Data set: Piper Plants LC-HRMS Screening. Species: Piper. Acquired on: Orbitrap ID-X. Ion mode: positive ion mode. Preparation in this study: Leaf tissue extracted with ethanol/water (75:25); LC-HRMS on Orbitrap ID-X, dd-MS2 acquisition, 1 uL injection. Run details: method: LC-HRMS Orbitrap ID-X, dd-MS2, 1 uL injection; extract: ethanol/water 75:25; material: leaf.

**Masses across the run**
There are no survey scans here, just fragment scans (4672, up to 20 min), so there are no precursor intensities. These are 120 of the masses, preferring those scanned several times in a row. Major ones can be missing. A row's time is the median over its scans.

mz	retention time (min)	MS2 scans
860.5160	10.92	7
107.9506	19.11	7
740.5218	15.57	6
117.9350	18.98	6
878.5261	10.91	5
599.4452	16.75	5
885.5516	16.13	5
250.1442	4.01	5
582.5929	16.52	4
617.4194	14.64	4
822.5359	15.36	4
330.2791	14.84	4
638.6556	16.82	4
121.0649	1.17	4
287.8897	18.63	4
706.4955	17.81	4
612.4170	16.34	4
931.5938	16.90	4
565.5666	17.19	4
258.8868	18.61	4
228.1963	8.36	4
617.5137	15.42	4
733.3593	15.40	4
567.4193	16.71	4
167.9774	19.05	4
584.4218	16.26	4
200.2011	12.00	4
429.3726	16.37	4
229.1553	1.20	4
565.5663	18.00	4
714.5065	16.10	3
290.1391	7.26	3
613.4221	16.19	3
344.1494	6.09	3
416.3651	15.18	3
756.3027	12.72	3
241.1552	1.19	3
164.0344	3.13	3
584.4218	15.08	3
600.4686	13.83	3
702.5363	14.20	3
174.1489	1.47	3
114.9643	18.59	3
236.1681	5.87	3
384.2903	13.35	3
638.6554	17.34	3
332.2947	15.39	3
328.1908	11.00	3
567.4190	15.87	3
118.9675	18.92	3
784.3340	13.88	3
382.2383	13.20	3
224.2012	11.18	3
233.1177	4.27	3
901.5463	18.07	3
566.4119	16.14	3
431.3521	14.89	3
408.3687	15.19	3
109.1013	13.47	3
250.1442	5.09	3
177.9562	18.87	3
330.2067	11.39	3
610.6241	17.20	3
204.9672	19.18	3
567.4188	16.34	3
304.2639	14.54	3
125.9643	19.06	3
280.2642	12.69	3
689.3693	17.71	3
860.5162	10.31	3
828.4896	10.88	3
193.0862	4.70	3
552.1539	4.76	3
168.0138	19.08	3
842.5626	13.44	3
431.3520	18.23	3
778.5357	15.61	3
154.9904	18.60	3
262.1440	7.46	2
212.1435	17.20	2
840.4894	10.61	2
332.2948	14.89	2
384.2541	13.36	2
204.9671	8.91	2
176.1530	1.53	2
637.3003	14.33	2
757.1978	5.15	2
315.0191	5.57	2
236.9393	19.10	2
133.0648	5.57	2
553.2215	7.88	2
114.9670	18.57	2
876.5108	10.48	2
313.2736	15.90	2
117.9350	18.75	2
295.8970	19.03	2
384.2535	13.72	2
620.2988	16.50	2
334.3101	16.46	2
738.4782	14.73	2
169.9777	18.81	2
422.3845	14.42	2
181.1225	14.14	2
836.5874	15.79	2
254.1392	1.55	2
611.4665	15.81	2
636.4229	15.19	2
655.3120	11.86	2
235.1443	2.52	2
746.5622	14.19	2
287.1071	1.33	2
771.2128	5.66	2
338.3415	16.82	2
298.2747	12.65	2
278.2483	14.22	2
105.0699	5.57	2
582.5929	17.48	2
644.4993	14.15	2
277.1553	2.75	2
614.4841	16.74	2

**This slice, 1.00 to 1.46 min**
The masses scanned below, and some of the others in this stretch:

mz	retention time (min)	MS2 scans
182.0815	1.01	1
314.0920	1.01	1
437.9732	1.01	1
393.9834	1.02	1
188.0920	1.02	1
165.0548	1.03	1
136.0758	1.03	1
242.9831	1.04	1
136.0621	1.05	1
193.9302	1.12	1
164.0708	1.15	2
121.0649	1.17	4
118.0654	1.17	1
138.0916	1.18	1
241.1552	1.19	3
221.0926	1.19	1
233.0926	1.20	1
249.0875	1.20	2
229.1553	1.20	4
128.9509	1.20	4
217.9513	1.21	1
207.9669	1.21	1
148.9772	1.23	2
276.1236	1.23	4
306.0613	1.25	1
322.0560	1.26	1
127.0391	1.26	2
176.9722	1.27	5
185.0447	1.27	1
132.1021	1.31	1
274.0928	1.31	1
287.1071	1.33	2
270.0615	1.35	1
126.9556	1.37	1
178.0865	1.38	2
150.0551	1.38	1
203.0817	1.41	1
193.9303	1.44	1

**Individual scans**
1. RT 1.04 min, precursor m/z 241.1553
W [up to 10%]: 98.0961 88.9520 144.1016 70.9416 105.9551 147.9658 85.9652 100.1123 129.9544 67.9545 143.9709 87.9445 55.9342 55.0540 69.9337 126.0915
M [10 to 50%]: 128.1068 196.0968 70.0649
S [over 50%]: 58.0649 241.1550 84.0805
Peaks explained: 196.0968 C10H14NO3+, 128.1068 C7H14NO+, 84.0805 C5H10N+, 58.0649 C3H8N+. Ion formula C12H21N2O3+; adduct and structure open. Class: Carboxylic acids and derivatives.

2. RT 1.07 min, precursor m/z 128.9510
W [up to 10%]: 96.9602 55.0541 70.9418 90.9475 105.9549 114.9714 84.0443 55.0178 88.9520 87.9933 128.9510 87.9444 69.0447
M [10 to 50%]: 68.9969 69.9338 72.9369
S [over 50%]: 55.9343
Reads as inorganic or metal-containing ion.

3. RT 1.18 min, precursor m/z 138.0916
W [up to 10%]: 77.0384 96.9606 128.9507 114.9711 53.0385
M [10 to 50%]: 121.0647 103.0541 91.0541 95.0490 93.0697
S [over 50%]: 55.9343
Mass differences fit NH3 to 121.0647, H2O + NH3 to 103.0541, CH3NO to 93.0697. Fragments: 121.0647 C8H9O+, 103.0541 C8H7+, 91.0541 C7H7+. Ion formula C8H12NO+; adduct and structure open. Class: Benzene and substituted derivatives.

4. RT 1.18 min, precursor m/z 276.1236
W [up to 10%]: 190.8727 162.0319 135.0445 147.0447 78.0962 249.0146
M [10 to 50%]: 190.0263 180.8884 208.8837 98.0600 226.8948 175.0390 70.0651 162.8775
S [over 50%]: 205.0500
Assigned ions: 205.0500 C11H9O4+, 175.0390 C10H7O3+, 98.0600 C5H8NO+, 70.0651 C4H8N+. Tentatively COc1cc2c(cc1C=CC(=O)N1CCCC1)OCO2 or a related isomer (C15H17NO4, [M+H]+).
Structure candidates for C15H17NO4 [M+H]+, most likely first: COc1cc2c(cc1C=CC(=O)N1CCCC1)OCO2, p=23%; COc1cc(C=CC(=O)N2CCCC2)cc2c1OCO2, p=5%; not listed, p=72%

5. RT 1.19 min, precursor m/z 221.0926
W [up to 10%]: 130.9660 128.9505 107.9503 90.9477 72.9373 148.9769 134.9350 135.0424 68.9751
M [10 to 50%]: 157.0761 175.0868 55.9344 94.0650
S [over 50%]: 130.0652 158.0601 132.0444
Mass differences fit CH2O2 to 175.0868, CH2O2 + H2O to 157.0761. Assigned ions: 175.0868 C10H11N2O+, 158.0601 C10H8NO+, 157.0761 C10H9N2+, 132.0444 C8H6NO+, 130.0652 C9H8N+, 94.0650 C6H8N+. Tentatively Oxindolylalanine, NC(CC1C(=O)Nc2ccccc21)C(=O)O (C11H12N2O3, [M+H]+).
Structure candidates for C11H12N2O3 [M+H]+, most likely first: Oxindolylalanine, NC(CC1C(=O)Nc2ccccc21)C(=O)O, p=54%; O=C(O)C1CC2c3ccccc3NOC2N1, p=6%; O=C(O)C1CC2(O)c3ccccc3NC2N1, p=5%; not listed, p=35%

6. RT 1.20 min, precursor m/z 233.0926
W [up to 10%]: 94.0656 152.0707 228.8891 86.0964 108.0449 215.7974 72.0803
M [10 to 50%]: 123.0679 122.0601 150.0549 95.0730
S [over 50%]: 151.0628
Assigned ions: 152.0707 C8H10NO2+, 150.0549 C8H8NO2+, 122.0601 C7H8NO+, 108.0449 C6H6NO+, 94.0656 C6H8N+. C12H13N2O3+; most likely C12H12N2O3 as [M+H]+. No structure assigned.
Structure candidates for C12H12N2O3 [M+H]+, most likely first: N-[4-(3-cyano-2-oxopropoxy)phenyl]acetamide, CC(=O)Nc1ccc(OCC(=O)CC#N)cc1, p=11%; not listed, p=89%

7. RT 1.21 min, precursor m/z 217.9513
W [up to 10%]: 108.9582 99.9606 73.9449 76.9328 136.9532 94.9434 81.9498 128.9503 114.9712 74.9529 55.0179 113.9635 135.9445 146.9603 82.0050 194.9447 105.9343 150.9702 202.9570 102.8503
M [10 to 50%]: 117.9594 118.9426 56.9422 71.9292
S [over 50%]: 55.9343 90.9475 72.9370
Reads as inorganic or metal-containing ion.

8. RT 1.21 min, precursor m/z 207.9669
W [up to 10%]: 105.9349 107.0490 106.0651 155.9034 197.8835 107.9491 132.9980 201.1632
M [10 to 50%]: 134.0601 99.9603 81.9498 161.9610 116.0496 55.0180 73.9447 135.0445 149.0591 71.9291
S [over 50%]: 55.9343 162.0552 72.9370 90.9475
Reads as inorganic or metal-containing ion. A better scan would help confirm this.

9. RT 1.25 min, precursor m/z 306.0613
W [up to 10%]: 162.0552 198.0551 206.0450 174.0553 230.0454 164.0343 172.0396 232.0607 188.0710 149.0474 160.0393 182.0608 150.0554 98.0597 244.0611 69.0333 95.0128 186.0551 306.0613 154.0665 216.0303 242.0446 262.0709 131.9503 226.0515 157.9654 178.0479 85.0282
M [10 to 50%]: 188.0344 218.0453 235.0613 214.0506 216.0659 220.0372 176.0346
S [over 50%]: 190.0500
Assigned ions: 190.0500 C10H8NO3+, 188.0344 C10H6NO3+. Tentative composition C14H12NO7+.

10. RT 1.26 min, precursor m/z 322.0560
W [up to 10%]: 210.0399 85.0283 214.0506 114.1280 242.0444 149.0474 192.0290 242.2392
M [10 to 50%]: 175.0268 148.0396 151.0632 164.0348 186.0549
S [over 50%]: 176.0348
Fragments with one fitting formula: 114.1280 C7H16N+, 85.0283 C4H5O2+.

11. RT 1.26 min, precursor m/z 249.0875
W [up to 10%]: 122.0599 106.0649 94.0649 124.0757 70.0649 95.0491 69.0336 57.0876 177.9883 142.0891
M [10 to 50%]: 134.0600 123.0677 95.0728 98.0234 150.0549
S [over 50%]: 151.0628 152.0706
Assigned product ions: 152.0706 C8H10NO2+, 134.0600 C8H8NO+, 98.0234 C4H4NO2+. C12H13N2O4+; most likely C12H12N2O4 as [M+H]+. No structure assigned.

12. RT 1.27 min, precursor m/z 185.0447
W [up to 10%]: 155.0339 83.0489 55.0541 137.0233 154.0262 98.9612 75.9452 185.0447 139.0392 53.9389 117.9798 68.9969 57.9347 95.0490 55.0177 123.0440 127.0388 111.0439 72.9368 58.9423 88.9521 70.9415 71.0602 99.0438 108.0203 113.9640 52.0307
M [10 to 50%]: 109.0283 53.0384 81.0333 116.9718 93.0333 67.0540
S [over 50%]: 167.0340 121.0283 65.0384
Fragments: 167.0340 C8H7O4+, 121.0283 C7H5O2+, 109.0283 C6H5O2+, 81.0333 C5H5O+, 65.0384 C5H5+, 53.0384 C4H5+. C8H9O5+; most likely C8H8O5 as [M+H]+. No structure assigned.

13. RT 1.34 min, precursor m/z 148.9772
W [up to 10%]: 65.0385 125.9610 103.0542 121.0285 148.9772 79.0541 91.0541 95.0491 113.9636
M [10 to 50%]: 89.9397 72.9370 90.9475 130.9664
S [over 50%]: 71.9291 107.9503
Reads as inorganic or metal-containing ion.

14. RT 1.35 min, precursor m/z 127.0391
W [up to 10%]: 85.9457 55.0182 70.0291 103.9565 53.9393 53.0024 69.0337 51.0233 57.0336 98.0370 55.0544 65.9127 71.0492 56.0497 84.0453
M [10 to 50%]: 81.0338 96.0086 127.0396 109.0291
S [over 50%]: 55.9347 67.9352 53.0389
Mass differences fit H2O to 109.0291, CH2O2 to 81.0338, C2H2O3 to 53.0389. Fragments: 109.0291 C6H5O2+, 81.0338 C5H5O+, 55.0182 C3H3O+, 53.0389 C4H5+, 53.0024 C3HO+. Ion formula C6H7O3+; adduct and structure open. Some main peaks are unassigned, so the spectrum may be mixed.

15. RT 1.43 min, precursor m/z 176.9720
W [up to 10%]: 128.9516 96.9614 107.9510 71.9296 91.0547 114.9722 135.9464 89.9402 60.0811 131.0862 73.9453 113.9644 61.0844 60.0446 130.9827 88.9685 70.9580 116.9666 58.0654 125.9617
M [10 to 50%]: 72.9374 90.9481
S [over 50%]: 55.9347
Reads as inorganic or metal-containing ion.

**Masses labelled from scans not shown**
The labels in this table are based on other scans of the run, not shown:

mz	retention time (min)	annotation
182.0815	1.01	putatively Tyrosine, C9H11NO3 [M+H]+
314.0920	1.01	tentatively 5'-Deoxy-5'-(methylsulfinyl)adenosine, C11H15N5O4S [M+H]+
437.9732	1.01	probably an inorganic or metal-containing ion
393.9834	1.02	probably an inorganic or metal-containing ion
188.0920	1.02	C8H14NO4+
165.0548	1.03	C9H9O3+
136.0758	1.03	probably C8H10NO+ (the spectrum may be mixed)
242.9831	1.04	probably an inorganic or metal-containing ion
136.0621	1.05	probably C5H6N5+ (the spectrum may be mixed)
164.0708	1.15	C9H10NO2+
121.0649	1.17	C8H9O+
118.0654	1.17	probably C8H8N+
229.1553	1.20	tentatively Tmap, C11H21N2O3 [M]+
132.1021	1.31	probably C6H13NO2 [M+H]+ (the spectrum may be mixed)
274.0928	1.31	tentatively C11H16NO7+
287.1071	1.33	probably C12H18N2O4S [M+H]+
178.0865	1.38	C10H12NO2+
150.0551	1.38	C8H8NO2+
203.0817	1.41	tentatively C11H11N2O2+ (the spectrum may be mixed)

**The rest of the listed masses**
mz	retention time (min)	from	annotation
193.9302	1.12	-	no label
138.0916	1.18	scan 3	C8H12NO+
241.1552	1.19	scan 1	C12H21N2O3+
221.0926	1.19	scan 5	tentatively Oxindolylalanine, C11H12N2O3 [M+H]+
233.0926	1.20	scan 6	probably C12H12N2O3 [M+H]+
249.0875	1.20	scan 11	probably C12H12N2O4 [M+H]+
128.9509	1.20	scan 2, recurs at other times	probably an inorganic or metal-containing ion (perhaps background, or a peak's tail)
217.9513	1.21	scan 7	probably an inorganic or metal-containing ion
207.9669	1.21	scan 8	probably an inorganic or metal-containing ion
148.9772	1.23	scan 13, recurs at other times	probably an inorganic or metal-containing ion (perhaps background, or a peak's tail)
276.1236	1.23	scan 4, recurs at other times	tentatively COc1cc2c(cc1C=CC(=O)N1CCCC1)OCO2 or an isomer, C15H17NO4 [M+H]+ (perhaps background, or a peak's tail)
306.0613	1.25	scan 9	tentatively C14H12NO7+
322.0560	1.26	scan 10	no label
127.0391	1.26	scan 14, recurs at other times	probably C6H7O3+ (the spectrum may be mixed) (perhaps background, or a peak's tail)
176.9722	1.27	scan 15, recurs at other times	probably an inorganic or metal-containing ion (perhaps background, or a peak's tail)
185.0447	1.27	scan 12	probably C8H8O5 [M+H]+
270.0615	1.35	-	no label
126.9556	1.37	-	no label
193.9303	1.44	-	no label